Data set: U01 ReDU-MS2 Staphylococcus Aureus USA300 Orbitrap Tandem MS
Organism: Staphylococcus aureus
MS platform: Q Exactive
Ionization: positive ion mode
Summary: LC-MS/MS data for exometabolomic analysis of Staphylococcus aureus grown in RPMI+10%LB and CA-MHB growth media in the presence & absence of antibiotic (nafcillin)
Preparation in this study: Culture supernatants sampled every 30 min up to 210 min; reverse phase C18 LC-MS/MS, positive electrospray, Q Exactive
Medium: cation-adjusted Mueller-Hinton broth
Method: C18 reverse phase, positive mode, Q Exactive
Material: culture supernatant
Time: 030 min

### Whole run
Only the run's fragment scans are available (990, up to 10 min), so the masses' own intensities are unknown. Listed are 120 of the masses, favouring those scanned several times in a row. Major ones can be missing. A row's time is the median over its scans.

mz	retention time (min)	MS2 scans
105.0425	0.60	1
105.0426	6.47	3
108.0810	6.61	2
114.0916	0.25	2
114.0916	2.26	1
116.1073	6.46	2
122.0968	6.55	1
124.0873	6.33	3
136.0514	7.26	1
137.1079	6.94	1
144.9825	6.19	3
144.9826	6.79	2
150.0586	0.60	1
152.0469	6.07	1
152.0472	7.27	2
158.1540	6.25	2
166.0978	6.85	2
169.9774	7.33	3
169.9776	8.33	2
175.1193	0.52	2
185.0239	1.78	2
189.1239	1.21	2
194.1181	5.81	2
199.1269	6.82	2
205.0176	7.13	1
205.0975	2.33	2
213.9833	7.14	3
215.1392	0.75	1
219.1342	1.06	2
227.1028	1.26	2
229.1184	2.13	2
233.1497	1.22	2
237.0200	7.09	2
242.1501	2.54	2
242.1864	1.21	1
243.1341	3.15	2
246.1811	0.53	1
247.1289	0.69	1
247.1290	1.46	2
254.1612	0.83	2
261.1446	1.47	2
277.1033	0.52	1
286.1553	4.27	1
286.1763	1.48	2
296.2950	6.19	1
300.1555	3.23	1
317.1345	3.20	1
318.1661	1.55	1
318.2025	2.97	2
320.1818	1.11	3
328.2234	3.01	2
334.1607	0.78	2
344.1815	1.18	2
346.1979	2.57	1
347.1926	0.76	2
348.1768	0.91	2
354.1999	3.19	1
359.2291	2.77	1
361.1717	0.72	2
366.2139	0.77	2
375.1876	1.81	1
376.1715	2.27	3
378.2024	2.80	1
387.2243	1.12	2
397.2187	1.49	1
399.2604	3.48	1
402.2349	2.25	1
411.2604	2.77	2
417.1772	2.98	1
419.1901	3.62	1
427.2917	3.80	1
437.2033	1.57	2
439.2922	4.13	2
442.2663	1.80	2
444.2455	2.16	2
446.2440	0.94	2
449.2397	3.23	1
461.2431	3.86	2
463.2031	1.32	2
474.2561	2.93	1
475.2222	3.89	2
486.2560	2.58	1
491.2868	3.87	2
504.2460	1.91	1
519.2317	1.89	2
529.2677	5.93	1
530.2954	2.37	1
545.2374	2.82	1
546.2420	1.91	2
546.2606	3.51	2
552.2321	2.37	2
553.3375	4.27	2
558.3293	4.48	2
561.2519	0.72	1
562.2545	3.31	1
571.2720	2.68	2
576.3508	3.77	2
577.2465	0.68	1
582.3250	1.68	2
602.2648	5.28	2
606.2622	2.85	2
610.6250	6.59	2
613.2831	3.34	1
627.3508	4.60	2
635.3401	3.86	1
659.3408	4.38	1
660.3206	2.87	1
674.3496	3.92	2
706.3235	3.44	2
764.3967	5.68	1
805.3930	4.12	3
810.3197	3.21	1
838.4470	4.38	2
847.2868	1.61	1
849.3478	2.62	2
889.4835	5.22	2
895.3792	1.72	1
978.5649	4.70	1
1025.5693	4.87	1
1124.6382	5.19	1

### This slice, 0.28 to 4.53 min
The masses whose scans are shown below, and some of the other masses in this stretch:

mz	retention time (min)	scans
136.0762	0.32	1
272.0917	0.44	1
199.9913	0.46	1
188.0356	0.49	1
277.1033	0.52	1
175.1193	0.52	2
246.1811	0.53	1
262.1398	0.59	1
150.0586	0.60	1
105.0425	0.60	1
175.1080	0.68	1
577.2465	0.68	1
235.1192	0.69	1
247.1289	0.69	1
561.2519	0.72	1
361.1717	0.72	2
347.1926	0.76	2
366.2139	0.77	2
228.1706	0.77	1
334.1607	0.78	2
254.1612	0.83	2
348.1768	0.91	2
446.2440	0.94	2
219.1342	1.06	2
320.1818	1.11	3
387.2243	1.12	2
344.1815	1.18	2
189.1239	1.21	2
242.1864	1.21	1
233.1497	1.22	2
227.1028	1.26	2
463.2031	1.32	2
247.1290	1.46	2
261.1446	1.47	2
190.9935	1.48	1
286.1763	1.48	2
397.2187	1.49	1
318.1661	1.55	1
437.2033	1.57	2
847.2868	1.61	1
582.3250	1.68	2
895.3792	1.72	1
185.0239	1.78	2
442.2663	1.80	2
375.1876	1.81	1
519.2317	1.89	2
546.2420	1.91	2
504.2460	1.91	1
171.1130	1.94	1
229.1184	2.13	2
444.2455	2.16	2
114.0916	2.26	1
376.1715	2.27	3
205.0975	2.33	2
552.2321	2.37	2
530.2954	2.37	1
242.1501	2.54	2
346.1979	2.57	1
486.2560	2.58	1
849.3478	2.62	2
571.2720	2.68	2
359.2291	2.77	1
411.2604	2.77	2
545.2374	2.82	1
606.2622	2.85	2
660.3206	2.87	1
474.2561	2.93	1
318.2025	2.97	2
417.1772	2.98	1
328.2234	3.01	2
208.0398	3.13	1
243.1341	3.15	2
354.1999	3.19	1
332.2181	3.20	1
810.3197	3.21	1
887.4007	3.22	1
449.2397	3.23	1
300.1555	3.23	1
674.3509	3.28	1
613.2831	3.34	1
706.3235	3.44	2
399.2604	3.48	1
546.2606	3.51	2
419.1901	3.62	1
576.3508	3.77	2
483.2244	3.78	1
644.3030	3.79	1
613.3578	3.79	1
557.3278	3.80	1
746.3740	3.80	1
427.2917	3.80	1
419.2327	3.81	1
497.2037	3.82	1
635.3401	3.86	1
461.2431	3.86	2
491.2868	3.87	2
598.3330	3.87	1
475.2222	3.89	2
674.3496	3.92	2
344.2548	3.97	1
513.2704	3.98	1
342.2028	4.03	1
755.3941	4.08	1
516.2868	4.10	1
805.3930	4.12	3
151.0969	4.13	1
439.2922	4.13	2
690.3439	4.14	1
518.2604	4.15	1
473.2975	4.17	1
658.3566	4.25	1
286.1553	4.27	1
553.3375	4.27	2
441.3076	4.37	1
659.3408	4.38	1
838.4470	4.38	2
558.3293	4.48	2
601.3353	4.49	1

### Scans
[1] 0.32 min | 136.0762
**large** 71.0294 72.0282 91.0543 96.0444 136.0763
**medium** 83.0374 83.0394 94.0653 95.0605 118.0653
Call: The ion is C8H10NO+.
Peak formulas, by exact mass:
136.0763 C8H10NO+ precursor
118.0653 C8H8N+ loss of H2O
96.0444 C5H6NO+ loss of C3H4
94.0653 C6H8N+ loss of C2H2O
91.0543 C7H7+ loss of CH3NO

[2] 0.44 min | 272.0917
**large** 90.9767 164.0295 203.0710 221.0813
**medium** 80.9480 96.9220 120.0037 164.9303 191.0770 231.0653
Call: Unassigned.

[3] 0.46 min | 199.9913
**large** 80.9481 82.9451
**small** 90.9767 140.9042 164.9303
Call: Reads as inorganic or metal-containing ion.

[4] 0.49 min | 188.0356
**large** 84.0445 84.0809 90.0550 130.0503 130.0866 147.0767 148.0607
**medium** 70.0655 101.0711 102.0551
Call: Tentatively Methionine sulfoxide, C[S+]([O-])CCC(N)C(=O)O (C5H11NO3S, [M+Na]+). This spectrum alone may not be enough to confirm it.
Structure candidates for C5H11NO3S [M+Na]+, most likely first:
0.52 Methionine sulfoxide, C[S+]([O-])CCC(N)C(=O)O
0.48 something else
Peak formulas, by exact mass:
130.0503 C5H8NO3+
102.0551 C4H8NO2+ loss of CH3NaOS
90.0550 C3H8NO2+ loss of C2H3NaOS
84.0809 C5H10N+
84.0445 C4H6NO+
70.0655 C4H8N+

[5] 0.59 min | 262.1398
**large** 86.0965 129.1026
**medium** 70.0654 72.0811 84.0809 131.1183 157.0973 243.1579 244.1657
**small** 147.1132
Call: Likely formula C10H19N3O5 ([M+H]+, ion C10H20N3O5+).
Peak formulas, by exact mass:
157.0973 C7H13N2O2+
147.1132 C6H15N2O2+
131.1183 C6H15N2O+
129.1026 C6H13N2O+
86.0965 C5H12N+
84.0809 C5H10N+
72.0811 C4H10N+
70.0654 C4H8N+

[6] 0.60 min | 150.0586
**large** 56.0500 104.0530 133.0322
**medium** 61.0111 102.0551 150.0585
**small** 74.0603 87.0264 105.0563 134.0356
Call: Neutral formula C5H11NO2S ([M+H]+); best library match Methionine, SMILES CSCCC(N)C(=O)O. (Carboxylic acids and derivatives).
Peak formulas, by exact mass:
150.0585 C5H12NO2S+ precursor
133.0322 C5H9O2S+ loss of NH3
104.0530 C4H10NS+ loss of CH2O2
102.0551 C4H8NO2+ loss of CH4S
87.0264 C4H7S+ loss of CH5NO2
74.0603 C3H8NO+ loss of C2H4OS
61.0111 C2H5S+ loss of C3H7NO2
56.0500 C3H6N+ loss of C2H6O2S

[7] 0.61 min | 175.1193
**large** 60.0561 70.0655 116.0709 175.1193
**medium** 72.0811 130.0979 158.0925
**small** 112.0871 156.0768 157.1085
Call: Neutral formula C6H14N4O2 ([M+H]+); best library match Arginine, SMILES N=C(N)NCCCC(N)C(=O)O. Belongs to Carboxylic acids and derivatives.
Peak formulas, by exact mass:
175.1193 C6H15N4O2+ precursor
158.0925 C6H12N3O2+ loss of NH3
157.1085 C6H13N4O+ loss of H2O
130.0979 C5H12N3O+ loss of CH3NO
116.0709 C5H10NO2+ from *CCCC(N)C(=O)O
112.0871 C5H10N3+ loss of CH5NO2
72.0811 C4H10N+
70.0655 C4H8N+

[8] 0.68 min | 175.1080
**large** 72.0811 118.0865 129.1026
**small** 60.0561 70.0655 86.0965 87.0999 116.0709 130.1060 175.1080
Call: Level 2: Gly-Val | C7H14N2O3 | [M+H]+ | CC(C)C(NC(=O)CN)C(=O)O. Belongs to Organic acids and derivatives / Carboxylic acids and derivatives.
Peak formulas, by exact mass:
175.1080 C7H15N2O3+ precursor
129.1026 C6H13N2O+ loss of CH2O2
118.0865 C5H12NO2+ from *NC(C(=O)O)C(C)C
116.0709 C5H10NO2+ from *NC(C(=O)O)C(C)C
86.0965 C5H12N+ loss of C2H3NO3
72.0811 C4H10N+ valine immonium
70.0655 C4H8N+

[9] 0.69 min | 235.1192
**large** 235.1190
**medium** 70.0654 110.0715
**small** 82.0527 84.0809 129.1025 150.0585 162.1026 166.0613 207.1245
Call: Formula C11H14N4O2, ion [M+H]+. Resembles Cyclo(his-pro) (O=C1NC(Cc2cnc[nH]2)C(=O)N2CCCC12) but not peak for peak; possibly an isomer. Belongs to Organic acids and derivatives > Carboxylic acids and derivatives.
Peak formulas, by exact mass:
235.1190 C11H15N4O2+ precursor
207.1245 C10H15N4O+ loss of CO
166.0613 C7H8N3O2+ loss of C4H7N
162.1026 C9H12N3+ loss of C2H3NO2
110.0715 C5H8N3+
70.0654 C4H8N+

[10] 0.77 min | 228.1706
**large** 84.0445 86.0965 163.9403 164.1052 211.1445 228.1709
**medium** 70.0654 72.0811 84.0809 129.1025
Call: Best ion formula, uncertain: C11H22N3O2+. This spectrum alone may not be enough to confirm it.
Structure candidates for C11H21N3O2 [M+H]+, most likely first:
0.07 CC(C)CC1NC(=O)C(CCCN)NC1=O (in silico)
0.03 3-(4-aminobutyl)-6-propan-2-ylpiperazine-2,5-dione, CC(C)C1NC(=O)C(CCCCN)NC1=O (in silico)
0.90 something else
Peak formulas, by exact mass:
228.1709 C11H22N3O2+ precursor
211.1445 C11H19N2O2+ loss of NH3
129.1025 C6H13N2O+ loss of C5H9NO
86.0965 C5H12N+
84.0809 C5H10N+
84.0445 C4H6NO+
72.0811 C4H10N+
70.0654 C4H8N+

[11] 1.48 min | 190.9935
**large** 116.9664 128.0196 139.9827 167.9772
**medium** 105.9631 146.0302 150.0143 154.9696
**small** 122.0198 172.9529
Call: Reads as inorganic or metal-containing ion.

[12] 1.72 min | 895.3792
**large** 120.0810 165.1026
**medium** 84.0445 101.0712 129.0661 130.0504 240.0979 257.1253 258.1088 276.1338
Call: Likely formula C20H28N4O7 ([2M+Na]+, ion C40H56N8NaO14+). Another ion of the same compound would help confirm this.
Peak formulas, by exact mass:
165.1026 C9H13N2O+
130.0504 C5H8NO3+
129.0661 C5H9N2O2+
120.0810 C8H10N+
101.0712 C4H9N2O+
84.0445 C4H6NO+

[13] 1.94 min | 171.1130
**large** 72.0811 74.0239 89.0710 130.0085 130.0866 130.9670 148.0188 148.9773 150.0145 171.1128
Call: The ion is C8H15N2O2+.
Peak formulas, by exact mass:
171.1128 C8H15N2O2+ precursor
130.0866 C6H12NO2+ loss of C2H3N
89.0710 C3H9N2O+ loss of C5H6O
74.0239 C2H4NO2+ loss of C6H11N
72.0811 C4H10N+ loss of C4H5NO2

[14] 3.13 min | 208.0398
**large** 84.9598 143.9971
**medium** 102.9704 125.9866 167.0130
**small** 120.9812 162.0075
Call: Probably not a sample metabolite as such: calcium adduct ion, CaC7H10N3O2+.

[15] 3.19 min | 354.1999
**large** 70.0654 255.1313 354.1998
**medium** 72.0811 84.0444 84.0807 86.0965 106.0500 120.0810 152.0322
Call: Best ion formula, uncertain: C15H29N3NaO5+.
Peak formulas, by exact mass:
354.1998 C15H29N3NaO5+ precursor
255.1313 C10H20N2NaO4+ loss of C5H9NO
152.0322 C5H7NNaO3+
120.0810 C8H10N+
106.0500 C3H8NO3+
86.0965 C5H12N+
84.0807 C5H10N+
84.0444 C4H6NO+
72.0811 C4H10N+
70.0654 C4H8N+

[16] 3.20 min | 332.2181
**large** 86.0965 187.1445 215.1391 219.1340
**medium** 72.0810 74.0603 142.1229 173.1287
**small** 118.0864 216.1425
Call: [M+H]+ of C15H29N3O5; a weak lead is Ile-Thr-Val, CCC(C)C(N)C(=O)NC(C(=O)NC(C(=O)O)C(C)C)C(C)O or something close to it. Likely class: Polypeptides.
Structure candidates for C15H29N3O5 [M+H]+, most likely first:
0.41 Ile-Thr-Val, CCC(C)C(N)C(=O)NC(C(=O)NC(C(=O)O)C(C)C)C(C)O
0.07 Leu-Thr-Val, CC(C)CC(N)C(=O)NC(C(=O)NC(C(=O)O)C(C)C)C(C)O
0.52 something else
Peak formulas, by exact mass:
219.1340 C9H19N2O4+
215.1391 C10H19N2O3+
187.1445 C9H19N2O2+
173.1287 C8H17N2O2+
142.1229 C8H16NO+
118.0864 C5H12NO2+
86.0965 C5H12N+
74.0603 C3H8NO+
72.0810 C4H10N+

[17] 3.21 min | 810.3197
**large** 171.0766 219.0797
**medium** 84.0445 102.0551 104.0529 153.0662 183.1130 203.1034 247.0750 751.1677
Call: Best ion formula, uncertain: C31H52N7O16S+.
Peak formulas, by exact mass:
219.0797 C8H15N2O3S+
183.1130 C9H15N2O2+
171.0766 C7H11N2O3+
153.0662 C7H9N2O2+
104.0529 C4H10NS+
102.0551 C4H8NO2+
84.0445 C4H6NO+

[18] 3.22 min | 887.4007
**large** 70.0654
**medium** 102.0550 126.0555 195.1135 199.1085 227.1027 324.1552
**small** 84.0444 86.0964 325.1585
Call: Small ions: 126.0555 C6H8NO2+, 102.0550 C4H8NO2+, 86.0964 C5H12N+, 84.0444 C4H6NO+, 70.0654 C4H8N+. Often a marker: 70.0654 (proline immonium); isomers are possible.

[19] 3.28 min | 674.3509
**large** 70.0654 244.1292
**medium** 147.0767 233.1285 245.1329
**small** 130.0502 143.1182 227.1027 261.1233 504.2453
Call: [M+H]+ of C32H47N7O9; a weak lead is CC(N)C(=O)NC(C(=O)N1CCCC1C(=O)NC(Cc1ccc(O)cc1)C(=O)N1CCCC1C(=O)NC(CCC(N)=O)C(=O)O)C(C)C or something close to it. Likely class: Carboxylic acids and derivatives.
Peak formulas, by exact mass:
504.2453 C24H34N5O7+
261.1233 C14H17N2O3+
244.1292 C10H18N3O4+
233.1285 C13H17N2O2+
227.1027 C10H15N2O4+
147.0767 C5H11N2O3+
143.1182 C7H15N2O+
130.0502 C5H8NO3+
70.0654 C4H8N+

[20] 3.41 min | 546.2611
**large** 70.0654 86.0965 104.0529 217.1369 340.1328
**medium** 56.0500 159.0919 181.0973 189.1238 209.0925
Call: Best ion formula, uncertain: C23H40N5O8S+.
Peak formulas, by exact mass:
340.1328 C15H22N3O4S+
217.1369 C10H21N2OS+
209.0925 C10H13N2O3+
189.1238 C8H17N2O3+
181.0973 C9H13N2O2+
159.0919 C10H11N2+
104.0529 C4H10NS+
86.0965 C5H12N+
70.0654 C4H8N+
56.0500 C3H6N+

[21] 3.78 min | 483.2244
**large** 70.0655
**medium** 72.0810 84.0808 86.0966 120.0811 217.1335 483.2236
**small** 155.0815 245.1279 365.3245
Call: Likely formula C20H36N4O6S ([M+Na]+, ion C20H36N4NaO6S+). Likely class: Carboxylic acids and derivatives. Another ion of the same compound would help confirm this.
Peak formulas, by exact mass:
483.2236 C20H36N4NaO6S+ precursor
217.1335 C13H17N2O+
155.0815 C7H11N2O2+
120.0811 C8H10N+
86.0966 C5H12N+
84.0808 C5H10N+
72.0810 C4H10N+
70.0655 C4H8N+

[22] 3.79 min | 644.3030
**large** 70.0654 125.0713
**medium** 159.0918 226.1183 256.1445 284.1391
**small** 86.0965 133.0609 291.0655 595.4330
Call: Likely formula C30H41N7O9 ([M+H]+, ion C30H42N7O9+).
Peak formulas, by exact mass:
291.0655 C18H11O4+
284.1391 C16H18N3O2+
256.1445 C15H18N3O+
226.1183 C10H16N3O3+
159.0918 C10H11N2+
133.0609 C4H9N2O3+
125.0713 C6H9N2O+
86.0965 C5H12N+
70.0654 C4H8N+

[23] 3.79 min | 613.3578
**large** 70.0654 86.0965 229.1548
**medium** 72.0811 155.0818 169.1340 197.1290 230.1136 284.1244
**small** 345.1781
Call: Likely formula C28H48N6O9 ([M+H]+, ion C28H49N6O9+).
Peak formulas, by exact mass:
345.1781 C14H25N4O6+
284.1244 C12H18N3O5+
230.1136 C9H16N3O4+
229.1548 C11H21N2O3+
197.1290 C10H17N2O2+
169.1340 C9H17N2O+
155.0818 C7H11N2O2+
86.0965 C5H12N+
72.0811 C4H10N+
70.0654 C4H8N+

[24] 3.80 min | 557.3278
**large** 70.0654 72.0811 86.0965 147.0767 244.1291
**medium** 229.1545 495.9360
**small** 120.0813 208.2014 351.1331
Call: Likely formula C25H44N6O8 ([M+H]+, ion C25H45N6O8+). Likely class: Polypeptides.
Peak formulas, by exact mass:
244.1291 C10H18N3O4+
229.1545 C11H21N2O3+
147.0767 C5H11N2O3+
120.0813 C8H10N+
86.0965 C5H12N+
72.0811 C4H10N+
70.0654 C4H8N+

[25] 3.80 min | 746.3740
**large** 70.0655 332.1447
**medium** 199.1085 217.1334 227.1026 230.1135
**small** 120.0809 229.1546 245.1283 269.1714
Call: Small ions: 120.0809 C8H10N+, 70.0655 C4H8N+. Often a marker: 70.0655 (proline immonium); isomers are possible.

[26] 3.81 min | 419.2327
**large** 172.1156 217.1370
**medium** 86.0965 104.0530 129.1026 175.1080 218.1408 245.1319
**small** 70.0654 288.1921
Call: Likely formula C18H34N4O5S ([M+H]+, ion C18H35N4O5S+). Likely class: Polypeptides.
Structure candidates for C18H34N4O5S [M+H]+, most likely first:
0.07 CSCCC(N)C(=O)NC(CC(C)C)C(=O)NCC(=O)NC(C(=O)O)C(C)C (in silico)
0.05 CCC(C)C(NC(=O)C(N)CCSC)C(=O)NCC(=O)NC(C(=O)O)C(C)C (in silico)
0.88 something else
Peak formulas, by exact mass:
288.1921 C13H26N3O4+
245.1319 C11H21N2O2S+
217.1370 C10H21N2OS+
175.1080 C7H15N2O3+
172.1156 C9H18NS+
129.1026 C6H13N2O+
104.0530 C4H10NS+
86.0965 C5H12N+
70.0654 C4H8N+

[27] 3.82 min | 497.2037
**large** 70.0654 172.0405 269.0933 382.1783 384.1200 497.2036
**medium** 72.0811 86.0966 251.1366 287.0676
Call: Likely formula C20H34N4O7S ([M+Na]+, ion C20H34N4NaO7S+).
Peak formulas, by exact mass:
497.2036 C20H34N4NaO7S+ precursor
384.1200 C14H23N3NaO6S+
382.1783 C16H29N3NaO4S+
251.1366 C11H20N2NaO3+
86.0966 C5H12N+
72.0811 C4H10N+
70.0654 C4H8N+

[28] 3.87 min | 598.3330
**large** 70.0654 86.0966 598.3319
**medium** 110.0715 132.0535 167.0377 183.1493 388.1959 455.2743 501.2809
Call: Likely formula C28H45N7O6 ([M+Na]+, ion C28H45N7NaO6+). Likely class: Polypeptides. Another ion of the same compound would help confirm this.
Peak formulas, by exact mass:
598.3319 C28H45N7NaO6+ precursor
501.2809 C23H38N6NaO5+ loss of C5H7NO
455.2743 C22H36N6NaO3+
183.1493 C10H19N2O+
132.0535 C5H7N3Na+
110.0715 C5H8N3+
86.0966 C5H12N+
70.0654 C4H8N+

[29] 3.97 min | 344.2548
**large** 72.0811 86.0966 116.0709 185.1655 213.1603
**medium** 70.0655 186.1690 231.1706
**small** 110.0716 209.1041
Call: Likely formula C17H33N3O4 ([M+H]+, ion C17H34N3O4+).
Peak formulas, by exact mass:
231.1706 C11H23N2O3+
213.1603 C11H21N2O2+
185.1655 C10H21N2O+
116.0709 C5H10NO2+
110.0716 C5H8N3+
86.0966 C5H12N+
72.0811 C4H10N+
70.0655 C4H8N+

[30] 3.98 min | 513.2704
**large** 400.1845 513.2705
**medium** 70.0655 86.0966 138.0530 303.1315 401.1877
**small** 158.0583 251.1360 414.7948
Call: Likely formula C25H38N4O6 ([M+Na]+, ion C25H38N4NaO6+).
Structure candidates for C25H38N4O6 [M+Na]+, most likely first:
0.12 tyrosyl-l-valyl-l-prolyl-l-leucine, CC(C)CC(NC(=O)C1CCCN1C(=O)C(NC(=O)C(N)Cc1ccc(O)cc1)C(C)C)C(=O)O
0.04 CCC(C)C(NC(=O)C1CCCN1C(=O)C(NC(=O)C(N)Cc1ccc(O)cc1)C(C)C)C(=O)O (in silico)
0.84 something else
Peak formulas, by exact mass:
513.2705 C25H38N4NaO6+ precursor
400.1845 C19H27N3NaO5+
251.1360 C8H19N4O5+
158.0583 C8H9NNaO+
138.0530 C5H9NNaO2+
86.0966 C5H12N+
70.0655 C4H8N+

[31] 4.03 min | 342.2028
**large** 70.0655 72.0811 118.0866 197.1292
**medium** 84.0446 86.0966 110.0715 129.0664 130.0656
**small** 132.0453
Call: The ion is C16H28N3O5+.
Peak formulas, by exact mass:
197.1292 C10H17N2O2+
132.0453 C8H6NO+
130.0656 C9H8N+
129.0664 C5H9N2O2+
118.0866 C5H12NO2+
110.0715 C5H8N3+
86.0966 C5H12N+
84.0446 C4H6NO+
72.0811 C4H10N+
70.0655 C4H8N+

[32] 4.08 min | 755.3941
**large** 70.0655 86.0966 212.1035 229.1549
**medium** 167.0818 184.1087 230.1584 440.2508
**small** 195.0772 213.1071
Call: Likely formula C33H54N8O12 ([M+H]+, ion C33H55N8O12+).
Peak formulas, by exact mass:
229.1549 C11H21N2O3+
212.1035 C9H14N3O3+
195.0772 C9H11N2O3+
184.1087 C8H14N3O2+
167.0818 C8H11N2O2+
86.0966 C5H12N+
70.0655 C4H8N+

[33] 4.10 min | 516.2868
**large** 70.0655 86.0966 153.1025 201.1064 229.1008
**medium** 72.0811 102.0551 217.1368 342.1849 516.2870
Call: Likely formula C23H41N5O6S ([M+H]+, ion C23H42N5O6S+). Likely class: Polypeptides.
Structure candidates for C23H41N5O6S [M+H]+, most likely first:
0.13 CSCCC(NC(=O)C1CCCN1)C(=O)NC(CC(C)C)C(=O)NCC(=O)NC(C(=O)O)C(C)C (in silico)
0.03 CCC(C)C(NC(=O)C(CCSC)NC(=O)C1CCCN1)C(=O)NCC(=O)NC(C(=O)O)C(C)C (in silico)
0.84 something else
Peak formulas, by exact mass:
516.2870 C23H42N5O6S+ precursor
342.1849 C16H28N3O3S+
217.1368 C10H21N2OS+
201.1064 C9H17N2OS+
153.1025 C8H13N2O+
102.0551 C4H8NO2+
86.0966 C5H12N+
72.0811 C4H10N+
70.0655 C4H8N+

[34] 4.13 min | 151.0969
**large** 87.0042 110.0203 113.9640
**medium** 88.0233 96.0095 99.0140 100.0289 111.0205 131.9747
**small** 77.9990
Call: Best ion formula, uncertain: C6H15O4+. Some main peaks are unassigned, so the spectrum may be mixed.

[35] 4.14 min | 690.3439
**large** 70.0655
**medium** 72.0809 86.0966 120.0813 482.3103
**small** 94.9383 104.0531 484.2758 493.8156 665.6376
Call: Likely formula C30H49N7O10 ([M+Na]+, ion C30H49N7NaO10+). Another ion of the same compound would help confirm this.
Peak formulas, by exact mass:
484.2758 C20H39N5NaO7+
120.0813 C8H10N+
86.0966 C5H12N+
72.0809 C4H10N+
70.0655 C4H8N+

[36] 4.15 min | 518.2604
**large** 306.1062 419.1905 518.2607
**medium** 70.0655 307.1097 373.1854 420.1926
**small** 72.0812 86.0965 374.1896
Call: Likely formula C23H37N5O7 ([M+Na]+, ion C23H37N5NaO7+). Likely class: Polypeptides.
Structure candidates for C23H37N5O7 [M+Na]+, most likely first:
0.15 CCC(C)C(NC(=O)C1CCCN1C(=O)CNC(=O)C1CCC(=O)N1)C(=O)NC(C(=O)O)C(C)C (in silico)
0.07 CC(C)CC(NC(=O)C1CCCN1C(=O)CNC(=O)C1CCC(=O)N1)C(=O)NC(C(=O)O)C(C)C (in silico)
0.78 something else
Peak formulas, by exact mass:
518.2607 C23H37N5NaO7+ precursor
419.1905 C18H28N4NaO6+ loss of C5H9NO
373.1854 C17H26N4NaO4+
306.1062 C12H17N3NaO5+
86.0965 C5H12N+
72.0812 C4H10N+
70.0655 C4H8N+

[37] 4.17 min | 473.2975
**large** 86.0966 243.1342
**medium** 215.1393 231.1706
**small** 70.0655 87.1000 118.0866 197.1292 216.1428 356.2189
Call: Likely formula C22H40N4O7 ([M+H]+, ion C22H41N4O7+).
Peak formulas, by exact mass:
356.2189 C17H30N3O5+
243.1342 C11H19N2O4+
231.1706 C11H23N2O3+
215.1393 C10H19N2O3+
197.1292 C10H17N2O2+
118.0866 C5H12NO2+
86.0966 C5H12N+
70.0655 C4H8N+

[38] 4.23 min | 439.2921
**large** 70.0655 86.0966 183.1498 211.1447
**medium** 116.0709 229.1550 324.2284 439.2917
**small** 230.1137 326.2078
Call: Likely formula C22H38N4O5 ([M+H]+, ion C22H39N4O5+). Likely class: Polypeptides.
Structure candidates for C22H38N4O5 [M+H]+, most likely first:
0.04 CC(C)CC(N)C(=O)N1CCCC1C(=O)N1CCCC1C(=O)NC(CC(C)C)C(=O)O
0.04 CCC(C)C(NC(=O)C1CCCN1C(=O)C1CCCN1C(=O)C(N)CC(C)C)C(=O)O (in silico)
0.03 CCC(C)C(N)C(=O)N1CCCC1C(=O)N1CCCC1C(=O)NC(C(=O)O)C(C)CC (in silico)
0.03 CCC(C)C(N)C(=O)N1CCCC1C(=O)N1CCCC1C(=O)NC(CC(C)C)C(=O)O (in silico)
0.86 something else
Peak formulas, by exact mass:
439.2917 C22H39N4O5+ precursor
326.2078 C16H28N3O4+
324.2284 C17H30N3O3+
230.1137 C9H16N3O4+
229.1550 C11H21N2O3+
211.1447 C11H19N2O2+
183.1498 C10H19N2O+
116.0709 C5H10NO2+
86.0966 C5H12N+
70.0655 C4H8N+

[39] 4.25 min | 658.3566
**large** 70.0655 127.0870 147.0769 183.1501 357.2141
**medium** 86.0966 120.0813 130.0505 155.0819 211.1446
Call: Likely formula C32H47N7O8 ([M+H]+, ion C32H48N7O8+). Likely class: Polypeptides.
Peak formulas, by exact mass:
357.2141 C16H29N4O5+
211.1446 C11H19N2O2+
183.1501 C10H19N2O+
155.0819 C7H11N2O2+
147.0769 C5H11N2O3+
130.0505 C5H8NO3+
127.0870 C6H11N2O+
120.0813 C8H10N+
86.0966 C5H12N+
70.0655 C4H8N+

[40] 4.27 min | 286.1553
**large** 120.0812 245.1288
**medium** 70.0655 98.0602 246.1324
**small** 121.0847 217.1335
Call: Best ion formula, uncertain: C16H20N3O2+.
Peak formulas, by exact mass:
245.1288 C14H17N2O2+ loss of C2H3N
217.1335 C13H17N2O+ loss of C3H3NO
120.0812 C8H10N+
98.0602 C5H8NO+
70.0655 C4H8N+

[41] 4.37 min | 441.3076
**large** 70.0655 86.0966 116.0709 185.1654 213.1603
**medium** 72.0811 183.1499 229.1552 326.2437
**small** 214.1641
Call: Likely formula C22H40N4O5 ([M+H]+, ion C22H41N4O5+).
Peak formulas, by exact mass:
326.2437 C17H32N3O3+
229.1552 C11H21N2O3+
213.1603 C11H21N2O2+
185.1654 C10H21N2O+
183.1499 C10H19N2O+
116.0709 C5H10NO2+
86.0966 C5H12N+
72.0811 C4H10N+
70.0655 C4H8N+

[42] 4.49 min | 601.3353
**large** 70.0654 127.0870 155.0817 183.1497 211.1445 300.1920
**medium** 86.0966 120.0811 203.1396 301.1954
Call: Likely formula C30H44N6O7 ([M+H]+, ion C30H45N6O7+). Likely class: Polypeptides.
Structure candidates for C30H44N6O7 [M+H]+, most likely first:
0.08 CC(C)CC(NC(=O)C1CCCN1C(=O)C(Cc1ccccc1)NC(=O)C1CCCN1C(=O)CN)C(=O)NC(C)C(=O)O (in silico)
0.04 CCC(C)C(NC(=O)C1CCCN1C(=O)C(Cc1ccccc1)NC(=O)C1CCCN1C(=O)CN)C(=O)NC(C)C(=O)O (in silico)
0.88 something else
Peak formulas, by exact mass:
300.1920 C14H26N3O4+
211.1445 C11H19N2O2+
203.1396 C9H19N2O3+
183.1497 C10H19N2O+
155.0817 C7H11N2O2+
127.0870 C6H11N2O+
120.0811 C8H10N+
86.0966 C5H12N+
70.0654 C4H8N+

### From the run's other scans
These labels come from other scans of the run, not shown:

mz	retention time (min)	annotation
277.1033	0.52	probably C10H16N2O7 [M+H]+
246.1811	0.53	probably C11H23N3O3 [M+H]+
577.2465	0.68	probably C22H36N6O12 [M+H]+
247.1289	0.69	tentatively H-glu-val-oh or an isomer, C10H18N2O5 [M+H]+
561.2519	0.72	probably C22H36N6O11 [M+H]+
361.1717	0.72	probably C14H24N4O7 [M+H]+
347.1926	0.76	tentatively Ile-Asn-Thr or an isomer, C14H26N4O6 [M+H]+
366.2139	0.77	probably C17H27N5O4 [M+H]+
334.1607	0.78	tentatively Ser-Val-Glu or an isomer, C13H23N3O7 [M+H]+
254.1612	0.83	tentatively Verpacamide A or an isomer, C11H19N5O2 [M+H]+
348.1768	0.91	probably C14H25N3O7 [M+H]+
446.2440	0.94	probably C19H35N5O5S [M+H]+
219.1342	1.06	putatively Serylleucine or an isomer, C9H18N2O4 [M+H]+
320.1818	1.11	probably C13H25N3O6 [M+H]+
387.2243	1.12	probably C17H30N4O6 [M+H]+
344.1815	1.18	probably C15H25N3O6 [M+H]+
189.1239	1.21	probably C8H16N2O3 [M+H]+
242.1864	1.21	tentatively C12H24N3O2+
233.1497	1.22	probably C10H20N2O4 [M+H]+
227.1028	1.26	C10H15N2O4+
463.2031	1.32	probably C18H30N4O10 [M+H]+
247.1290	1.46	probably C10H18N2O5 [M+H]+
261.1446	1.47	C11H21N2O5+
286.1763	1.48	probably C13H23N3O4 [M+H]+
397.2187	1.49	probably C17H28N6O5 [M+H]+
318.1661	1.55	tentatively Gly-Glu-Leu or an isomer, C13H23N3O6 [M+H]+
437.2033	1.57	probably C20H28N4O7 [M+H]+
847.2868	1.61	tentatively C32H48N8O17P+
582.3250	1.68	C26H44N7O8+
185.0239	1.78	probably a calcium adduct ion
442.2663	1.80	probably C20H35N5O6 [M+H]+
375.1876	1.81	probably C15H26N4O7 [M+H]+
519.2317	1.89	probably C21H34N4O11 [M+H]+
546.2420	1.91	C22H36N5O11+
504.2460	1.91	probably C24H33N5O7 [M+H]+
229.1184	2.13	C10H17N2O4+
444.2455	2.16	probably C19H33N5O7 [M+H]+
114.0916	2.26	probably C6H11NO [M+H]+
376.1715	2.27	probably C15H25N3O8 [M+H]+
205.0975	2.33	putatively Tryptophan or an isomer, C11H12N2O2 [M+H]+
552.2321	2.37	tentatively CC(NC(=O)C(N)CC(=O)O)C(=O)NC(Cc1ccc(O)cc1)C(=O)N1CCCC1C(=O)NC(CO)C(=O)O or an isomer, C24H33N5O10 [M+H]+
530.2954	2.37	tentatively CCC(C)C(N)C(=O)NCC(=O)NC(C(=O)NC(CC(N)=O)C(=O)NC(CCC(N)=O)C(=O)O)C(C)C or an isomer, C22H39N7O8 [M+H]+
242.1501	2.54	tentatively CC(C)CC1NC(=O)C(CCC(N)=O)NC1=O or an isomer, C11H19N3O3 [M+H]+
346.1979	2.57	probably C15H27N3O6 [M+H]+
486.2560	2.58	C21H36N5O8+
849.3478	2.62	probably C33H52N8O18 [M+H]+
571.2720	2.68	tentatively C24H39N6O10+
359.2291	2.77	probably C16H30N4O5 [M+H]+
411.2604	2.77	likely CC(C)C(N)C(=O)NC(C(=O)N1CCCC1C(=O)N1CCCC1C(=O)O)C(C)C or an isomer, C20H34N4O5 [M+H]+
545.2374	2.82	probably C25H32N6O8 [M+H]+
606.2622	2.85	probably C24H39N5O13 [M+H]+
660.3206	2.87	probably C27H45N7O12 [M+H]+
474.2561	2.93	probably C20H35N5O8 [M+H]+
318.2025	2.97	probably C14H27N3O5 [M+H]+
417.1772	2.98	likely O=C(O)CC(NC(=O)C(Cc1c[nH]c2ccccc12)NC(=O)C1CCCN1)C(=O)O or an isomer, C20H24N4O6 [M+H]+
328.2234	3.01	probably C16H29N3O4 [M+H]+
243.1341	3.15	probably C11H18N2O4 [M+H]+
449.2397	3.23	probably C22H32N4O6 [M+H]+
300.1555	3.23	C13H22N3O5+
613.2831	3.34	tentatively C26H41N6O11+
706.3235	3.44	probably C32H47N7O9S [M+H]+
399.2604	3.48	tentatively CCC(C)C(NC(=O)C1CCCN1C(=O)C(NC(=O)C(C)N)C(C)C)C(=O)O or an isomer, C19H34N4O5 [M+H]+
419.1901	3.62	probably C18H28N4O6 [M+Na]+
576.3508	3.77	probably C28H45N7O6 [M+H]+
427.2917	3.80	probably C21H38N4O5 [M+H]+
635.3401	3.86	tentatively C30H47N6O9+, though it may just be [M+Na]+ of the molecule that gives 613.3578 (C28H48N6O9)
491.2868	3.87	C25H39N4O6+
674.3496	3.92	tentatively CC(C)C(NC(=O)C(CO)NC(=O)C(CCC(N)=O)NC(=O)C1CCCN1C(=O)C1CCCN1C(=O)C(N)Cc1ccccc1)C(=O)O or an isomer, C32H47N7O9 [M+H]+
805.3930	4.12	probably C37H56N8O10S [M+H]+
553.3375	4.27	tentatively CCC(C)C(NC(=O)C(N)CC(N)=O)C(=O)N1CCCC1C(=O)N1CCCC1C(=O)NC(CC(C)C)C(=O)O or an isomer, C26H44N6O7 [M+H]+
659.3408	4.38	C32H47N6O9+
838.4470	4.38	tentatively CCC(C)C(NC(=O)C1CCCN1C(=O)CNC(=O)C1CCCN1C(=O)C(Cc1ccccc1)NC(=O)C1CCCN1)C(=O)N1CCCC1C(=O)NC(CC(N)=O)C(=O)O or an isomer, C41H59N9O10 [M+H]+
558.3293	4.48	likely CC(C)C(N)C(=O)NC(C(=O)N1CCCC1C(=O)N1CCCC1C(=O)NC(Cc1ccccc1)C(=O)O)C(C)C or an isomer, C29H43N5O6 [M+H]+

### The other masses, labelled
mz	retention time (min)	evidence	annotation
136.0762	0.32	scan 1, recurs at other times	C8H10NO+ (perhaps background, or a peak's tail)
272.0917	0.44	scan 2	unlabelled
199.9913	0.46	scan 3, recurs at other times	probably an inorganic or metal-containing ion (perhaps background, or a peak's tail)
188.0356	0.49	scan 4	tentatively Methionine sulfoxide, C5H11NO3S [M+Na]+
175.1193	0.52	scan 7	putatively Arginine, C6H14N4O2 [M+H]+
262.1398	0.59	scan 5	probably C10H19N3O5 [M+H]+
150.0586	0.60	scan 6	putatively Methionine, C5H11NO2S [M+H]+
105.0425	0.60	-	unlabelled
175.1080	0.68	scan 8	putatively Gly-Val, C7H14N2O3 [M+H]+
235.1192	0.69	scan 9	tentatively Cyclo(his-pro) or an isomer, C11H14N4O2 [M+H]+
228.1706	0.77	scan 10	tentatively C11H22N3O2+
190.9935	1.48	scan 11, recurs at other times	probably an inorganic or metal-containing ion (perhaps background, or a peak's tail)
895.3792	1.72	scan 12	probably C20H28N4O7 [2M+Na]+
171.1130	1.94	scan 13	C8H15N2O2+
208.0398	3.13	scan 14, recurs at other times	probably a calcium adduct ion (perhaps background, or a peak's tail)
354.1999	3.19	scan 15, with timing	probably [M+Na]+ of the molecule that gives 332.2181 (tentatively Ile-Thr-Val or an isomer)
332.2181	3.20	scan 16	tentatively Ile-Thr-Val or an isomer, C15H29N3O5 [M+H]+
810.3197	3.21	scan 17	tentatively C31H52N7O16S+
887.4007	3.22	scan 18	unlabelled
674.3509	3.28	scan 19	tentatively CC(N)C(=O)NC(C(=O)N1CCCC1C(=O)NC(Cc1ccc(O)cc1)C(=O)N1CCCC1C(=O)NC(CCC(N)=O)C(=O)O)C(C)C or an isomer, C32H47N7O9 [M+H]+
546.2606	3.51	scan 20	tentatively C23H40N5O8S+
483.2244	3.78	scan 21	probably C20H36N4O6S [M+Na]+
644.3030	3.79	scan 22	probably C30H41N7O9 [M+H]+
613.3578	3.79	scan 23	probably C28H48N6O9 [M+H]+
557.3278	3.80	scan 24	probably C25H44N6O8 [M+H]+
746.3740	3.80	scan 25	unlabelled
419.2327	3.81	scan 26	probably C18H34N4O5S [M+H]+
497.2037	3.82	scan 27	probably C20H34N4O7S [M+Na]+
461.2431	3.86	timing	probably [M+H]+ of the molecule that gives 483.2244 (C20H36N4O6S)
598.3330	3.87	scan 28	probably C28H45N7O6 [M+Na]+
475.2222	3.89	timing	probably [M+H]+ of the molecule that gives 497.2037 (C20H34N4O7S)
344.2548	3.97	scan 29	probably C17H33N3O4 [M+H]+
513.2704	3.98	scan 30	probably C25H38N4O6 [M+Na]+
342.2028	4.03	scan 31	C16H28N3O5+
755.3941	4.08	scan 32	probably C33H54N8O12 [M+H]+
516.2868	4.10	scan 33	probably C23H41N5O6S [M+H]+
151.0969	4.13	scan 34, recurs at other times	tentatively C6H15O4+ (the spectrum may be mixed) (perhaps background, or a peak's tail)
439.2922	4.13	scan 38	probably C22H38N4O5 [M+H]+
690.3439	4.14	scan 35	probably C30H49N7O10 [M+Na]+
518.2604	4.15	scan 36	probably C23H37N5O7 [M+Na]+
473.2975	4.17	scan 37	probably C22H40N4O7 [M+H]+
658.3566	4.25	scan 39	probably C32H47N7O8 [M+H]+
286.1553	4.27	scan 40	tentatively C16H20N3O2+
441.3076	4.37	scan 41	probably C22H40N4O5 [M+H]+
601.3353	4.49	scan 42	probably C30H44N6O7 [M+H]+

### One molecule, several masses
- At 3.20 min, 2 masses probably come from one molecule, tentatively Ile-Thr-Val or an isomer (C15H29N3O5): 332.2181 [M+H]+ and 354.1999 [M+Na]+.
- At 3.78 min, 2 masses probably come from one molecule, C20H36N4O6S: 483.2244 [M+Na]+ and 461.2431 [M+H]+.
- At 3.82 min, 2 masses probably come from one molecule, C20H34N4O7S: 497.2037 [M+Na]+ and 475.2222 [M+H]+.